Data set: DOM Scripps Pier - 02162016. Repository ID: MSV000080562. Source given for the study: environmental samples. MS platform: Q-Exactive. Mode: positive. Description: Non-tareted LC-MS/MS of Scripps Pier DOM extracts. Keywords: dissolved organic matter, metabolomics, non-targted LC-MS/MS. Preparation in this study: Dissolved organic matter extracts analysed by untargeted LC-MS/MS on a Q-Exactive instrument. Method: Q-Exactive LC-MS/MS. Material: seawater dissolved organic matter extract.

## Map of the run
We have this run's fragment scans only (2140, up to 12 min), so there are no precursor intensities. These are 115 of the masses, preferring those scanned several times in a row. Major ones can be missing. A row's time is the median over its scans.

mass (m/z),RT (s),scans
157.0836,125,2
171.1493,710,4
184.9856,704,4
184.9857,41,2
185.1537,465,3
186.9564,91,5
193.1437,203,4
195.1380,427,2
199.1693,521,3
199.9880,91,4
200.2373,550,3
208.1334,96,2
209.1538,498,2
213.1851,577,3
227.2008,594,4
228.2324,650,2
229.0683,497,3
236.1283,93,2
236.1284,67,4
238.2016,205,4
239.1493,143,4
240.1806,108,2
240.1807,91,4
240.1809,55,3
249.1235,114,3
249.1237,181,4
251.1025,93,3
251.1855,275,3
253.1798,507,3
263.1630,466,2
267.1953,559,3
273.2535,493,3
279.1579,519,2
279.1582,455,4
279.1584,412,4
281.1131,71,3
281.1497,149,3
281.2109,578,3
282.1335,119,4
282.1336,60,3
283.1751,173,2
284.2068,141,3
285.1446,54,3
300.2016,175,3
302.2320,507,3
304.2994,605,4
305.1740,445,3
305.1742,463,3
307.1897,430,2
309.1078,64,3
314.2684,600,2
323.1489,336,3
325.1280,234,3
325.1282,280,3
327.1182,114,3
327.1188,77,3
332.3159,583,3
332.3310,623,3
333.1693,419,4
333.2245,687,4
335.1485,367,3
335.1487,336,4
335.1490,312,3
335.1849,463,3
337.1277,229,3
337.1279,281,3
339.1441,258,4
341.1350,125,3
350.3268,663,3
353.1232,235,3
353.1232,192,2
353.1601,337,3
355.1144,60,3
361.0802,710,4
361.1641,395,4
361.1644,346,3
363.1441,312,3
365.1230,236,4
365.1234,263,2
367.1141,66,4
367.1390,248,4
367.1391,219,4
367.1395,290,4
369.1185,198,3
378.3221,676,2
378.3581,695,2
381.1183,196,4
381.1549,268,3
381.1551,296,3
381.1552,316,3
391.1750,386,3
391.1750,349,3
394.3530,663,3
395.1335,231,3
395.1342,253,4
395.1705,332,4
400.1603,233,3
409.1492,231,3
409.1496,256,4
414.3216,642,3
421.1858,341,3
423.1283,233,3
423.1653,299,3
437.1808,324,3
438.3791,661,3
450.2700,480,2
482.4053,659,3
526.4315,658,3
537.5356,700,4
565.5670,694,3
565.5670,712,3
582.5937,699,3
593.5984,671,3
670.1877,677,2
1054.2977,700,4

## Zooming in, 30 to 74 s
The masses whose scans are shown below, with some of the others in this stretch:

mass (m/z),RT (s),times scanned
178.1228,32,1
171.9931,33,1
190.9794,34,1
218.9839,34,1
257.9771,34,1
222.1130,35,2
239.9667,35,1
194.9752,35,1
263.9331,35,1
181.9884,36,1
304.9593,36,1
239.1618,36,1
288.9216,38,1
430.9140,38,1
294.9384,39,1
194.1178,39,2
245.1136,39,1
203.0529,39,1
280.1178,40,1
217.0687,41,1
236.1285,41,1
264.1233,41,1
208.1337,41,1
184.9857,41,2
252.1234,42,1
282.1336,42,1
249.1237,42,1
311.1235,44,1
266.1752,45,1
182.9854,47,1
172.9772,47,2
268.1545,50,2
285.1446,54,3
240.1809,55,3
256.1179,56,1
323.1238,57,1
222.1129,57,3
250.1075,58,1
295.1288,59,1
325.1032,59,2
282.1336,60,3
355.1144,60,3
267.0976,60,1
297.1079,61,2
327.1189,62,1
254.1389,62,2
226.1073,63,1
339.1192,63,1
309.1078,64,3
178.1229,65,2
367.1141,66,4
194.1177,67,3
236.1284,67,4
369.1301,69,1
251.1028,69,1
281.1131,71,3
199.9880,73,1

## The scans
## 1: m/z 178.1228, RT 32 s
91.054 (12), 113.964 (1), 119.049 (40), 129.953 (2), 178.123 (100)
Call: The ion is C11H16NO+.
Peak formulas, by exact mass:
  m/z 178.123 C11H16NO+ precursor
  m/z 119.049 C8H7O+ (loss of C3H9N)
  m/z 91.054 C7H7+ (loss of C4H9NO)

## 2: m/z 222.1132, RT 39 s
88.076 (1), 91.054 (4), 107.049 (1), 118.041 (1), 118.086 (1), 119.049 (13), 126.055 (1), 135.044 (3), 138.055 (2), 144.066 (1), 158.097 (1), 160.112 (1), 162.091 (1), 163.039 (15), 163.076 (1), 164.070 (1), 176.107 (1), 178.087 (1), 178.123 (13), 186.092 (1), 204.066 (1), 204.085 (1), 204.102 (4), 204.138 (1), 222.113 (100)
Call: The ion is C12H16NO3+.
Peak formulas, by exact mass:
  m/z 222.113 C12H16NO3+ precursor
  m/z 204.102 C12H14NO2+ (loss of H2O)
  m/z 186.092 C12H12NO+ (loss of 2 H2O)
  m/z 178.123 C11H16NO+ (loss of CO2)
  m/z 178.087 C10H12NO2+ (loss of C2H4O)
  m/z 176.107 C11H14NO+ (loss of CH2O2)
  m/z 164.070 C9H10NO2+ (loss of C3H6O)
  m/z 163.076 C10H11O2+ (loss of C2H5NO)
  m/z 163.039 C9H7O3+ (loss of C3H9N)
  m/z 162.091 C10H12NO+ (loss of C2H4O2)
  m/z 160.112 C11H14N+ (loss of CH2O3)
  m/z 158.097 C11H12N+ (loss of CH2O2 + H2O)
  m/z 144.066 C6H10NO3+ (loss of C6H6)
  m/z 138.055 C7H8NO2+ (loss of C5H8O)
  m/z 135.044 C8H7O2+ (loss of C4H9NO)
  m/z 126.055 C6H8NO2+ (loss of C6H8O)
  m/z 119.049 C8H7O+
  m/z 118.086 C5H12NO2+
  m/z 107.049 C7H7O+
  m/z 91.054 C7H7+
  m/z 88.076 C4H10NO+

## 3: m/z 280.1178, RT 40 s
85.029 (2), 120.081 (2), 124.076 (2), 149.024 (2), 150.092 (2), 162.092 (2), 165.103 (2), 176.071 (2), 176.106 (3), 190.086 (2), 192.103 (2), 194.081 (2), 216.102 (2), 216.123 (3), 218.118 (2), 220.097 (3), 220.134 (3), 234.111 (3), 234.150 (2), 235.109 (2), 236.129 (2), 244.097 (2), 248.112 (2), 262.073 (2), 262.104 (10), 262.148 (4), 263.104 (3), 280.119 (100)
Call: Tentative composition C14H18NO5+.
Peak formulas, by exact mass:
  m/z 280.119 C14H18NO5+ precursor
  m/z 244.097 C14H14NO3+ (loss of 2 H2O)
  m/z 236.129 C13H18NO3+ (loss of CO2)
  m/z 220.097 C12H14NO3+ (loss of C2H4O2)
  m/z 218.118 C13H16NO2+ (loss of CH2O3)
  m/z 216.102 C13H14NO2+ (loss of CH2O2 + H2O)
  m/z 194.081 C10H12NO3+ (loss of C4H6O2)
  m/z 192.103 C11H14NO2+ (loss of C3H4O3)
  m/z 190.086 C11H12NO2+ (loss of C3H6O3)
  m/z 176.106 C11H14NO+
  m/z 176.071 C10H10NO2+
  m/z 162.092 C10H12NO+
  m/z 150.092 C9H12NO+
  m/z 149.024 C8H5O3+
  m/z 124.076 C7H10NO+
  m/z 120.081 C8H10N+
  m/z 85.029 C4H5O2+

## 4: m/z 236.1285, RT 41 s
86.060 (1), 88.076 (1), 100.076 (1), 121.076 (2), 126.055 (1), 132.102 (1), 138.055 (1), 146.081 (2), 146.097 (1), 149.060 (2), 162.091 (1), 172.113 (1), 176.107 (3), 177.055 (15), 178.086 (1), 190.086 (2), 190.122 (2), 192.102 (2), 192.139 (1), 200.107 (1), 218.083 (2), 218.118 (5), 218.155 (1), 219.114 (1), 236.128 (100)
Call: The ion is C13H18NO3+.
Peak formulas, by exact mass:
  m/z 236.128 C13H18NO3+ precursor
  m/z 218.118 C13H16NO2+ (loss of H2O)
  m/z 200.107 C13H14NO+ (loss of 2 H2O)
  m/z 192.102 C11H14NO2+ (loss of C2H4O)
  m/z 190.122 C12H16NO+ (loss of CH2O2)
  m/z 190.086 C11H12NO2+ (loss of C2H6O)
  m/z 177.055 C10H9O3+ (loss of C3H9N)
  m/z 176.107 C11H14NO+ (loss of C2H4O2)
  m/z 172.113 C12H14N+ (loss of CH2O2 + H2O)
  m/z 162.091 C10H12NO+ (loss of C3H6O2)
  m/z 149.060 C9H9O2+ (loss of C4H9NO)
  m/z 146.097 C10H12N+ (loss of C3H6O3)
  m/z 146.081 C6H12NO3+ (loss of C7H6)
  m/z 138.055 C7H8NO2+ (loss of C6H10O)
  m/z 132.102 C6H14NO2+
  m/z 126.055 C6H8NO2+
  m/z 100.076 C5H10NO+
  m/z 88.076 C4H10NO+
  m/z 86.060 C4H8NO+

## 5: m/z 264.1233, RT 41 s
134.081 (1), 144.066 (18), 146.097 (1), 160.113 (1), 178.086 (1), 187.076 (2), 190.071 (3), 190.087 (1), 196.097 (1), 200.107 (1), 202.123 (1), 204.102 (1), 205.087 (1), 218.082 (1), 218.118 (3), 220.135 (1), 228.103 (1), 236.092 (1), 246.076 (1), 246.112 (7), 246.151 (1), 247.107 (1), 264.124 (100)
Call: Likely formula C14H17NO4 ([M+H]+, ion C14H18NO4+).
Ranked candidates for C14H17NO4 [M+H]+:
  2-morpholin-4-yl-4-oxo-4-phenylbutanoic acid, O=C(CC(C(=O)O)N1CCOCC1)c1ccccc1 0.15
  other 0.85
Peak formulas, by exact mass:
  m/z 264.124 C14H18NO4+ precursor
  m/z 246.112 C14H16NO3+ (loss of H2O)
  m/z 236.092 C12H14NO4+ (loss of C2H4)
  m/z 228.103 C14H14NO2+ (loss of 2 H2O)
  m/z 220.135 C13H18NO2+ (loss of CO2)
  m/z 218.118 C13H16NO2+ (loss of CH2O2)
  m/z 218.082 C12H12NO3+ (loss of C2H6O)
  m/z 205.087 C12H13O3+ (loss of C2H5NO)
  m/z 204.102 C12H14NO2+ (loss of C2H4O2)
  m/z 202.123 C13H16NO+ (loss of CH2O3)
  m/z 200.107 C13H14NO+ (loss of CH2O2 + H2O)
  m/z 196.097 C10H14NO3+ (loss of C4H4O)
  m/z 190.087 C11H12NO2+ (loss of C3H6O2)
  m/z 187.076 C12H11O2+ (loss of C2H7NO2)
  m/z 178.086 C10H12NO2+ (loss of C4H6O2)
  m/z 160.113 C11H14N+
  m/z 146.097 C10H12N+
  m/z 144.066 C6H10NO3+
  m/z 134.081 C5H12NO3+

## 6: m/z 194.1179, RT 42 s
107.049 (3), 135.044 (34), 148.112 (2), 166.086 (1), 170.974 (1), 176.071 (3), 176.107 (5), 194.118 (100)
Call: The ion is C11H16NO2+.
Peak formulas, by exact mass:
  m/z 194.118 C11H16NO2+ precursor
  m/z 176.107 C11H14NO+ (loss of H2O)
  m/z 148.112 C10H14N+ (loss of CH2O2)
  m/z 135.044 C8H7O2+ (loss of C3H9N)
  m/z 107.049 C7H7O+ (loss of C4H9NO)

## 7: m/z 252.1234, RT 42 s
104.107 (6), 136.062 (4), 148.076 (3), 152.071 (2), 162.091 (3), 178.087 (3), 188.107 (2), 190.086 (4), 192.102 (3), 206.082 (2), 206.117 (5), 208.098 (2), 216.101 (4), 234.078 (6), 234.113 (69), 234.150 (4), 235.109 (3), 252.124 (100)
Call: Likely formula C13H17NO4 ([M+H]+, ion C13H18NO4+).
Peak formulas, by exact mass:
  m/z 252.124 C13H18NO4+ precursor
  m/z 234.113 C13H16NO3+ (loss of H2O)
  m/z 216.101 C13H14NO2+ (loss of 2 H2O)
  m/z 206.117 C12H16NO2+ (loss of CH2O2)
  m/z 192.102 C11H14NO2+ (loss of C2H4O2)
  m/z 190.086 C11H12NO2+ (loss of C2H6O2)
  m/z 178.087 C10H12NO2+ (loss of C3H6O2)
  m/z 162.091 C10H12NO+ (loss of C3H6O3)
  m/z 104.107 C5H14NO+

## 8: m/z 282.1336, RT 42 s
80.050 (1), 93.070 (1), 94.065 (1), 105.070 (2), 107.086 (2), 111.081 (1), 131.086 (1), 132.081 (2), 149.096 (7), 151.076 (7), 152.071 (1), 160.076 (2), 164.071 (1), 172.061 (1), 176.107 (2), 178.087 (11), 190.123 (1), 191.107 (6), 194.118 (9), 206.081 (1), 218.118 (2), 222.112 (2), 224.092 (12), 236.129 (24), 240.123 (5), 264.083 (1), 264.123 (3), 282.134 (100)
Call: Likely formula C14H19NO5 ([M+H]+, ion C14H20NO5+). Class: Carboxylic acids and derivatives.
Ranked candidates for C14H19NO5 [M+H]+:
  CC(=O)C=CC=C(C)C1CNC(C(=O)O)C1CC(=O)O (in silico) 0.22
  other 0.78
Peak formulas, by exact mass:
  m/z 282.134 C14H20NO5+ precursor
  m/z 264.123 C14H18NO4+ (loss of H2O)
  m/z 240.123 C12H18NO4+ (loss of C2H2O)
  m/z 236.129 C13H18NO3+ (loss of CH2O2)
  m/z 224.092 C11H14NO4+ (loss of C3H6O)
  m/z 222.112 C12H16NO3+ (loss of C2H4O2)
  m/z 218.118 C13H16NO2+ (loss of CH2O2 + H2O)
  m/z 206.081 C11H12NO3+ (loss of C3H8O2)
  m/z 194.118 C11H16NO2+ (loss of C3H4O3)
  m/z 191.107 C12H15O2+ (loss of C2H5NO3)
  m/z 190.123 C12H16NO+ (loss of C2H4O4)
  m/z 178.087 C10H12NO2+
  m/z 176.107 C11H14NO+
  m/z 172.061 C7H10NO4+
  m/z 164.071 C9H10NO2+
  m/z 160.076 C10H10NO+
  m/z 151.076 C9H11O2+
  m/z 149.096 C10H13O+
  m/z 132.081 C9H10N+
  m/z 131.086 C10H11+
  m/z 111.081 C7H11O+
  m/z 107.086 C8H11+
  m/z 105.070 C8H9+
  m/z 94.065 C6H8N+

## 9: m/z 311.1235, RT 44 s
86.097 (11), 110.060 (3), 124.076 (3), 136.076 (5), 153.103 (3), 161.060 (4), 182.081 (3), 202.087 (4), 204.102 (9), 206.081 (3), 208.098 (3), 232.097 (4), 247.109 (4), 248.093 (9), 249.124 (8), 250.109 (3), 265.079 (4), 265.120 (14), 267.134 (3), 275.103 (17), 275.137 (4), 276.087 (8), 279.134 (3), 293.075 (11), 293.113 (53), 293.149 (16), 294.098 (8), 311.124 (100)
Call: Likely formula C14H18N2O6 ([M+H]+, ion C14H19N2O6+).
Peak formulas, by exact mass:
  m/z 311.124 C14H19N2O6+ precursor
  m/z 294.098 C14H16NO6+ (loss of NH3)
  m/z 293.113 C14H17N2O5+ (loss of H2O)
  m/z 276.087 C14H14NO5+ (loss of H2O + NH3)
  m/z 275.103 C14H15N2O4+ (loss of 2 H2O)
  m/z 267.134 C13H19N2O4+ (loss of CO2)
  m/z 265.120 C13H17N2O4+ (loss of CH2O2)
  m/z 250.109 C13H16NO4+ (loss of CH3NO2)
  m/z 249.124 C13H17N2O3+ (loss of CH2O3)
  m/z 248.093 C13H14NO4+ (loss of CH5NO2)
  m/z 247.109 C13H15N2O3+ (loss of CH2O2 + H2O)
  m/z 232.097 C13H14NO3+ (loss of CH5NO3)
  m/z 206.081 C11H12NO3+
  m/z 204.102 C12H14NO2+
  m/z 202.087 C12H12NO2+
  m/z 182.081 C9H12NO3+
  m/z 161.060 C10H9O2+
  m/z 153.103 C8H13N2O+
  m/z 136.076 C8H10NO+
  m/z 124.076 C7H10NO+
  m/z 110.060 C6H8NO+
  m/z 86.097 C5H12N+

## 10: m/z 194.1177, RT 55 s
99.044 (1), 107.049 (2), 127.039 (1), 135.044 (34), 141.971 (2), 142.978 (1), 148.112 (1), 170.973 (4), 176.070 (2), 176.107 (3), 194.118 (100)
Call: The ion is C11H16NO2+.
Peak formulas, by exact mass:
  m/z 194.118 C11H16NO2+ precursor
  m/z 176.107 C11H14NO+ (loss of H2O)
  m/z 135.044 C8H7O2+ (loss of C3H9N)
  m/z 107.049 C7H7O+ (loss of C4H9NO)

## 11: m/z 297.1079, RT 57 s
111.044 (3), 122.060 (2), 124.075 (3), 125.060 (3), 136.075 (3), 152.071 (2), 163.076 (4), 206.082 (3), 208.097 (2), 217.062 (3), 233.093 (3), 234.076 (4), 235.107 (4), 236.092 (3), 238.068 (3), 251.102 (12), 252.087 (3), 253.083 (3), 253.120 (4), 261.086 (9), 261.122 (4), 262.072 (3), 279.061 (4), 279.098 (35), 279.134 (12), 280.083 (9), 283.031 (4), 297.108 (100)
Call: The ion is C13H17N2O6+.
Peak formulas, by exact mass:
  m/z 297.108 C13H17N2O6+ precursor
  m/z 280.083 C13H14NO6+ (loss of NH3)
  m/z 279.098 C13H15N2O5+ (loss of H2O)
  m/z 262.072 C13H12NO5+ (loss of H2O + NH3)
  m/z 261.086 C13H13N2O4+ (loss of 2 H2O)
  m/z 253.120 C12H17N2O4+ (loss of CO2)
  m/z 253.083 C11H13N2O5+ (loss of C2H4O)
  m/z 252.087 C12H14NO5+ (loss of CH3NO)
  m/z 251.102 C12H15N2O4+ (loss of CH2O2)
  m/z 236.092 C12H14NO4+ (loss of CH3NO2)
  m/z 235.107 C12H15N2O3+ (loss of CH2O3)
  m/z 234.076 C12H12NO4+ (loss of CH5NO2)
  m/z 233.093 C12H13N2O3+ (loss of CH2O2 + H2O)
  m/z 217.062 C11H9N2O3+
  m/z 208.097 C11H14NO3+ (loss of C2H3NO3)
  m/z 206.082 C11H12NO3+ (loss of C2H5NO3)
  m/z 163.076 C10H11O2+
  m/z 152.071 C8H10NO2+
  m/z 136.075 C8H10NO+
  m/z 125.060 C7H9O2+
  m/z 124.075 C7H10NO+
  m/z 122.060 C7H8NO+
  m/z 111.044 C6H7O2+

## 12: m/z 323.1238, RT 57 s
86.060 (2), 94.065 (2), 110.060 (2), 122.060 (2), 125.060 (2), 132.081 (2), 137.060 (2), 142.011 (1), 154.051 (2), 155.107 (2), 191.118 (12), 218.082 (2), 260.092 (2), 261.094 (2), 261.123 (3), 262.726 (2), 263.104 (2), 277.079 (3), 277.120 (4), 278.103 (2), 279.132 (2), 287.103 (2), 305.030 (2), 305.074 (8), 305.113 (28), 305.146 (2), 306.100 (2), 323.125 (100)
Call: The ion is C15H19N2O6+.
Peak formulas, by exact mass:
  m/z 323.125 C15H19N2O6+ precursor
  m/z 305.113 C15H17N2O5+ (loss of H2O)
  m/z 287.103 C15H15N2O4+ (loss of 2 H2O)
  m/z 278.103 C14H16NO5+ (loss of CH3NO)
  m/z 277.120 C14H17N2O4+ (loss of CH2O2)
  m/z 263.104 C13H15N2O4+ (loss of C2H4O2)
  m/z 261.123 C14H17N2O3+ (loss of CH2O3)
  m/z 260.092 C14H14NO4+ (loss of CH5NO2)
  m/z 218.082 C12H12NO3+
  m/z 191.118 C11H15N2O+
  m/z 155.107 C9H15O2+
  m/z 154.051 C7H8NO3+
  m/z 137.060 C8H9O2+
  m/z 132.081 C9H10N+
  m/z 125.060 C7H9O2+
  m/z 122.060 C7H8NO+
  m/z 110.060 C6H8NO+
  m/z 94.065 C6H8N+
  m/z 86.060 C4H8NO+

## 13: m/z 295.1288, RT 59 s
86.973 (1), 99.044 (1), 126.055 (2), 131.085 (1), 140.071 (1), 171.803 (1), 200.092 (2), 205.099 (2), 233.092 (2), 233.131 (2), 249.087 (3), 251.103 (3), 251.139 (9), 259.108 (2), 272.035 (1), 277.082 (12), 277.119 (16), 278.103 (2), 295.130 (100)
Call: The ion is C14H19N2O5+.
Peak formulas, by exact mass:
  m/z 295.130 C14H19N2O5+ precursor
  m/z 278.103 C14H16NO5+ (loss of NH3)
  m/z 277.119 C14H17N2O4+ (loss of H2O)
  m/z 259.108 C14H15N2O3+ (loss of 2 H2O)
  m/z 251.139 C13H19N2O3+ (loss of CO2)
  m/z 251.103 C12H15N2O4+ (loss of C2H4O)
  m/z 249.087 C12H13N2O4+ (loss of C2H6O)
  m/z 233.092 C12H13N2O3+ (loss of C2H6O2)
  m/z 205.099 C11H13N2O2+ (loss of C3H6O3)
  m/z 200.092 C9H14NO4+ (loss of C5H5NO)
  m/z 140.071 C7H10NO2+
  m/z 126.055 C6H8NO2+
  m/z 99.044 C5H7O2+

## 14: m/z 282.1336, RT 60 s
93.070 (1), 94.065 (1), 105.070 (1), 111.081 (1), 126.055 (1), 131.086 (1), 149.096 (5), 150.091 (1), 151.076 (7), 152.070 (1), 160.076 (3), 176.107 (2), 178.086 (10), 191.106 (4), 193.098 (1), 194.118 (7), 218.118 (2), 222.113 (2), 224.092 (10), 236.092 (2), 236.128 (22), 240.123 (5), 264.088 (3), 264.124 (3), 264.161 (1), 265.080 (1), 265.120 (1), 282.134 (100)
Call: Likely formula C14H19NO5 ([M+H]+, ion C14H20NO5+).
Ranked candidates for C14H19NO5 [M+H]+:
  CC(=O)C=CC=C(C)C1CNC(C(=O)O)C1CC(=O)O (in silico) 0.22
  other 0.78
Peak formulas, by exact mass:
  m/z 282.134 C14H20NO5+ precursor
  m/z 264.124 C14H18NO4+ (loss of H2O)
  m/z 240.123 C12H18NO4+ (loss of C2H2O)
  m/z 236.128 C13H18NO3+ (loss of CH2O2)
  m/z 236.092 C12H14NO4+ (loss of C2H6O)
  m/z 224.092 C11H14NO4+ (loss of C3H6O)
  m/z 222.113 C12H16NO3+ (loss of C2H4O2)
  m/z 218.118 C13H16NO2+ (loss of CH2O2 + H2O)
  m/z 194.118 C11H16NO2+ (loss of C3H4O3)
  m/z 191.106 C12H15O2+ (loss of C2H5NO3)
  m/z 178.086 C10H12NO2+
  m/z 176.107 C11H14NO+
  m/z 160.076 C10H10NO+
  m/z 151.076 C9H11O2+
  m/z 150.091 C9H12NO+
  m/z 149.096 C10H13O+
  m/z 131.086 C10H11+
  m/z 105.070 C8H9+
  m/z 94.065 C6H8N+

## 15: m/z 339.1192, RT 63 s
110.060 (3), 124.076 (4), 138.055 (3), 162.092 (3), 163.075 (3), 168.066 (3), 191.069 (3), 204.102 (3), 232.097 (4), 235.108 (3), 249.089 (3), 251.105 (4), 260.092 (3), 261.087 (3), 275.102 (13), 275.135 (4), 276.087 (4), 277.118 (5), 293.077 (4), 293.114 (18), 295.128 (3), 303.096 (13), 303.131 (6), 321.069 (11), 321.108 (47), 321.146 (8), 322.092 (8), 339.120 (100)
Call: Likely formula C15H18N2O7 ([M+H]+, ion C15H19N2O7+).
Peak formulas, by exact mass:
  m/z 339.120 C15H19N2O7+ precursor
  m/z 322.092 C15H16NO7+ (loss of NH3)
  m/z 321.108 C15H17N2O6+ (loss of H2O)
  m/z 295.128 C14H19N2O5+ (loss of CO2)
  m/z 293.114 C14H17N2O5+ (loss of CH2O2)
  m/z 293.077 C13H13N2O6+ (loss of C2H6O)
  m/z 277.118 C14H17N2O4+ (loss of CH2O3)
  m/z 276.087 C14H14NO5+ (loss of CH5NO2)
  m/z 275.102 C14H15N2O4+ (loss of CH2O2 + H2O)
  m/z 261.087 C13H13N2O4+ (loss of C2H6O3)
  m/z 260.092 C14H14NO4+ (loss of CH5NO3)
  m/z 249.089 C12H13N2O4+ (loss of C3H6O3)
  m/z 235.108 C12H15N2O3+
  m/z 232.097 C13H14NO3+
  m/z 204.102 C12H14NO2+
  m/z 168.066 C8H10NO3+
  m/z 163.075 C10H11O2+
  m/z 162.092 C10H12NO+
  m/z 138.055 C7H8NO2+
  m/z 124.076 C7H10NO+
  m/z 110.060 C6H8NO+

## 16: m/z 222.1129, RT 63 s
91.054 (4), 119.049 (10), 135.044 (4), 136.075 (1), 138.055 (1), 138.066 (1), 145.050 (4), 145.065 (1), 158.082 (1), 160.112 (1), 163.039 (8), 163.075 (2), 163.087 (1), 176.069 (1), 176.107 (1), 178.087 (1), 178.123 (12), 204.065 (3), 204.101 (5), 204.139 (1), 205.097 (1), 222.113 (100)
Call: The ion is C12H16NO3+.
Peak formulas, by exact mass:
  m/z 222.113 C12H16NO3+ precursor
  m/z 204.101 C12H14NO2+ (loss of H2O)
  m/z 178.123 C11H16NO+ (loss of CO2)
  m/z 178.087 C10H12NO2+ (loss of C2H4O)
  m/z 176.107 C11H14NO+ (loss of CH2O2)
  m/z 163.039 C9H7O3+ (loss of C3H9N)
  m/z 160.112 C11H14N+ (loss of CH2O3)
  m/z 158.082 C7H12NO3+ (loss of C5H4)
  m/z 145.065 C10H9O+ (loss of C2H7NO2)
  m/z 138.055 C7H8NO2+ (loss of C5H8O)
  m/z 136.075 C8H10NO+ (loss of C4H6O2)
  m/z 135.044 C8H7O2+ (loss of C4H9NO)
  m/z 119.049 C8H7O+
  m/z 91.054 C7H7+

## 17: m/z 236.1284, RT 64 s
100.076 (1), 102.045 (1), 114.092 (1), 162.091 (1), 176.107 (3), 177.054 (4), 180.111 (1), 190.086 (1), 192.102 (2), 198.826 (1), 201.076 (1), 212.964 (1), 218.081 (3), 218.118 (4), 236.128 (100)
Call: The ion is C13H18NO3+.
Peak formulas, by exact mass:
  m/z 236.128 C13H18NO3+ precursor
  m/z 218.118 C13H16NO2+ (loss of H2O)
  m/z 192.102 C11H14NO2+ (loss of C2H4O)
  m/z 190.086 C11H12NO2+ (loss of C2H6O)
  m/z 177.054 C10H9O3+ (loss of C3H9N)
  m/z 176.107 C11H14NO+ (loss of C2H4O2)
  m/z 162.091 C10H12NO+ (loss of C3H6O2)
  m/z 114.092 C6H12NO+
  m/z 100.076 C5H10NO+

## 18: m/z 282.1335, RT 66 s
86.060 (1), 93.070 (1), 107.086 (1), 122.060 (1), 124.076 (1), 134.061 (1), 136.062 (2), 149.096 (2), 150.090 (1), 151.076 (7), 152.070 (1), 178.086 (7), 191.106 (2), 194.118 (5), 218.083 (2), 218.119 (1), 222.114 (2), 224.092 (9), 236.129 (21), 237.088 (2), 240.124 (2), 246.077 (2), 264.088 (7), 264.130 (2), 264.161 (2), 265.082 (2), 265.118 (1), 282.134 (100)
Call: Likely formula C14H19NO5 ([M+H]+, ion C14H20NO5+).
Ranked candidates for C14H19NO5 [M+H]+:
  CC(=O)C=CC=C(C)C1CNC(C(=O)O)C1CC(=O)O (in silico) 0.22
  other 0.78
Peak formulas, by exact mass:
  m/z 282.134 C14H20NO5+ precursor
  m/z 240.124 C12H18NO4+ (loss of C2H2O)
  m/z 236.129 C13H18NO3+ (loss of CH2O2)
  m/z 224.092 C11H14NO4+ (loss of C3H6O)
  m/z 218.119 C13H16NO2+ (loss of CH2O2 + H2O)
  m/z 194.118 C11H16NO2+ (loss of C3H4O3)
  m/z 178.086 C10H12NO2+
  m/z 151.076 C9H11O2+
  m/z 149.096 C10H13O+
  m/z 134.061 C8H8NO+
  m/z 124.076 C7H10NO+
  m/z 122.060 C7H8NO+
  m/z 107.086 C8H11+
  m/z 93.070 C7H9+
  m/z 86.060 C4H8NO+

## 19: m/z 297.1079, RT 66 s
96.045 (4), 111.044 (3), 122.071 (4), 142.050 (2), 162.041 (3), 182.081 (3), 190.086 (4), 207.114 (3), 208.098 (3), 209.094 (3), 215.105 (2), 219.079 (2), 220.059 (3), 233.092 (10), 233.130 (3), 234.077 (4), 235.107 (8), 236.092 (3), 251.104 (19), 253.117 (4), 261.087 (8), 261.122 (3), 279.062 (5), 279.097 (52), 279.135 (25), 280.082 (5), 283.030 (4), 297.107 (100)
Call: The ion is C13H17N2O6+.
Peak formulas, by exact mass:
  m/z 297.107 C13H17N2O6+ precursor
  m/z 280.082 C13H14NO6+ (loss of NH3)
  m/z 279.097 C13H15N2O5+ (loss of H2O)
  m/z 261.087 C13H13N2O4+ (loss of 2 H2O)
  m/z 251.104 C12H15N2O4+ (loss of CH2O2)
  m/z 236.092 C12H14NO4+ (loss of CH3NO2)
  m/z 235.107 C12H15N2O3+ (loss of CH2O3)
  m/z 234.077 C12H12NO4+ (loss of CH5NO2)
  m/z 233.092 C12H13N2O3+ (loss of CH2O2 + H2O)
  m/z 208.098 C11H14NO3+ (loss of C2H3NO3)
  m/z 207.114 C11H15N2O2+ (loss of C2H2O4)
  m/z 190.086 C11H12NO2+
  m/z 182.081 C9H12NO3+
  m/z 162.041 C5H8NO5+
  m/z 142.050 C6H8NO3+
  m/z 111.044 C6H7O2+
  m/z 96.045 C5H6NO+

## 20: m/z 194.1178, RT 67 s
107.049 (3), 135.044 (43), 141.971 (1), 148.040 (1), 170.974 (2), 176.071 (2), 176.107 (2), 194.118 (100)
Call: The ion is C11H16NO2+.
Peak formulas, by exact mass:
  m/z 194.118 C11H16NO2+ precursor
  m/z 176.107 C11H14NO+ (loss of H2O)
  m/z 135.044 C8H7O2+ (loss of C3H9N)
  m/z 107.049 C7H7O+ (loss of C4H9NO)

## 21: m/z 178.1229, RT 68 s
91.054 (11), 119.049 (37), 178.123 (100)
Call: The ion is C11H16NO+.
Peak formulas, by exact mass:
  m/z 178.123 C11H16NO+ precursor
  m/z 119.049 C8H7O+ (loss of C3H9N)
  m/z 91.054 C7H7+ (loss of C4H9NO)

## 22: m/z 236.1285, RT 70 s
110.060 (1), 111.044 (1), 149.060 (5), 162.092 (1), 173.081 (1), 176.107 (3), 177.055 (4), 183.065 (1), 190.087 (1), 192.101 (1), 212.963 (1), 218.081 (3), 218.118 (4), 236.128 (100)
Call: Likely formula C13H17NO3 ([M+H]+, ion C13H18NO3+).
Peak formulas, by exact mass:
  m/z 236.128 C13H18NO3+ precursor
  m/z 218.118 C13H16NO2+ (loss of H2O)
  m/z 190.087 C11H12NO2+ (loss of C2H6O)
  m/z 177.055 C10H9O3+ (loss of C3H9N)
  m/z 176.107 C11H14NO+ (loss of C2H4O2)
  m/z 162.092 C10H12NO+ (loss of C3H6O2)
  m/z 149.060 C9H9O2+ (loss of C4H9NO)
  m/z 111.044 C6H7O2+
  m/z 110.060 C6H8NO+

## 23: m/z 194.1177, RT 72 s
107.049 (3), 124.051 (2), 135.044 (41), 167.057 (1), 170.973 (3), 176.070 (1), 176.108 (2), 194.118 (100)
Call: The ion is C11H16NO2+.
Peak formulas, by exact mass:
  m/z 194.118 C11H16NO2+ precursor
  m/z 176.108 C11H14NO+ (loss of H2O)
  m/z 135.044 C8H7O2+ (loss of C3H9N)
  m/z 107.049 C7H7O+ (loss of C4H9NO)

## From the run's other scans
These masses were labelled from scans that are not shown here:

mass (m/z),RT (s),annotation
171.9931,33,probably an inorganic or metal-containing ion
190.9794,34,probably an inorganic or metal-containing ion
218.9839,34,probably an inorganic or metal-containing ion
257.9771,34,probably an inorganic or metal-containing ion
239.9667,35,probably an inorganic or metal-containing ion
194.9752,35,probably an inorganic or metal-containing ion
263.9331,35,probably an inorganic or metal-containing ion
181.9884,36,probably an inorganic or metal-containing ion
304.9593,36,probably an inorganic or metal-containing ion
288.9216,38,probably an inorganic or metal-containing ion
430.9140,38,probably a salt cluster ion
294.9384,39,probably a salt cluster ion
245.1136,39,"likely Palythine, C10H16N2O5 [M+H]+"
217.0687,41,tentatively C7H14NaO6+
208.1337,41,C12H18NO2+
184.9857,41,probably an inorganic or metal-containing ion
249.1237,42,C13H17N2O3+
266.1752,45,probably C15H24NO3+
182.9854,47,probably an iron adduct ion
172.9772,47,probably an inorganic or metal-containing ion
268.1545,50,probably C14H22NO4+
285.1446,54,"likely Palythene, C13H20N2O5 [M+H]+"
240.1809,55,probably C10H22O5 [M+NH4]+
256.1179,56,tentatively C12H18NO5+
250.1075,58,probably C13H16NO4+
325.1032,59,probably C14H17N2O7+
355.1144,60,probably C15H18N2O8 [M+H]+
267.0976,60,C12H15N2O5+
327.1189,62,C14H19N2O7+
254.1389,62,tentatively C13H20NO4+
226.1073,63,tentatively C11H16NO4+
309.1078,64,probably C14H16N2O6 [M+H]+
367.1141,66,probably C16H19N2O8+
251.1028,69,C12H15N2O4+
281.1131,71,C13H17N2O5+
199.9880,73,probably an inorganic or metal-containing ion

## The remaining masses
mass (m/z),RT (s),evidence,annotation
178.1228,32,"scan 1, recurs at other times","C11H16NO+ (perhaps background, or a peak's tail)"
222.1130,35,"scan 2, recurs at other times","C12H16NO3+ (perhaps background, or a peak's tail)"
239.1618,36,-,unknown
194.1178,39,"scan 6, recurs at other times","C11H16NO2+ (perhaps background, or a peak's tail)"
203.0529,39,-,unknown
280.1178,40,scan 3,tentatively C14H18NO5+
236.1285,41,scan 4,C13H18NO3+
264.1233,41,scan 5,probably C14H17NO4 [M+H]+
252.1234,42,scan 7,probably C13H17NO4 [M+H]+
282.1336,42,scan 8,probably C14H19NO5 [M+H]+
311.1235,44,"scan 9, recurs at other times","probably C14H18N2O6 [M+H]+ (perhaps background, or a peak's tail)"
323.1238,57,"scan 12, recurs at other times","C15H19N2O6+ (perhaps background, or a peak's tail)"
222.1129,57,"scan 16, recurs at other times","C12H16NO3+ (perhaps background, or a peak's tail)"
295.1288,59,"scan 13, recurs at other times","C14H19N2O5+ (perhaps background, or a peak's tail)"
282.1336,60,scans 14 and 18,probably C14H19NO5 [M+H]+
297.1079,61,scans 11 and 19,C13H17N2O6+
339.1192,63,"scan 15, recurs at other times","probably C15H18N2O7 [M+H]+ (perhaps background, or a peak's tail)"
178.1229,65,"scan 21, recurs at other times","C11H16NO+ (perhaps background, or a peak's tail)"
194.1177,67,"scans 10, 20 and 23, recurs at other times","C11H16NO2+ (perhaps background, or a peak's tail)"
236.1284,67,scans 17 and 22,probably C13H17NO3 [M+H]+
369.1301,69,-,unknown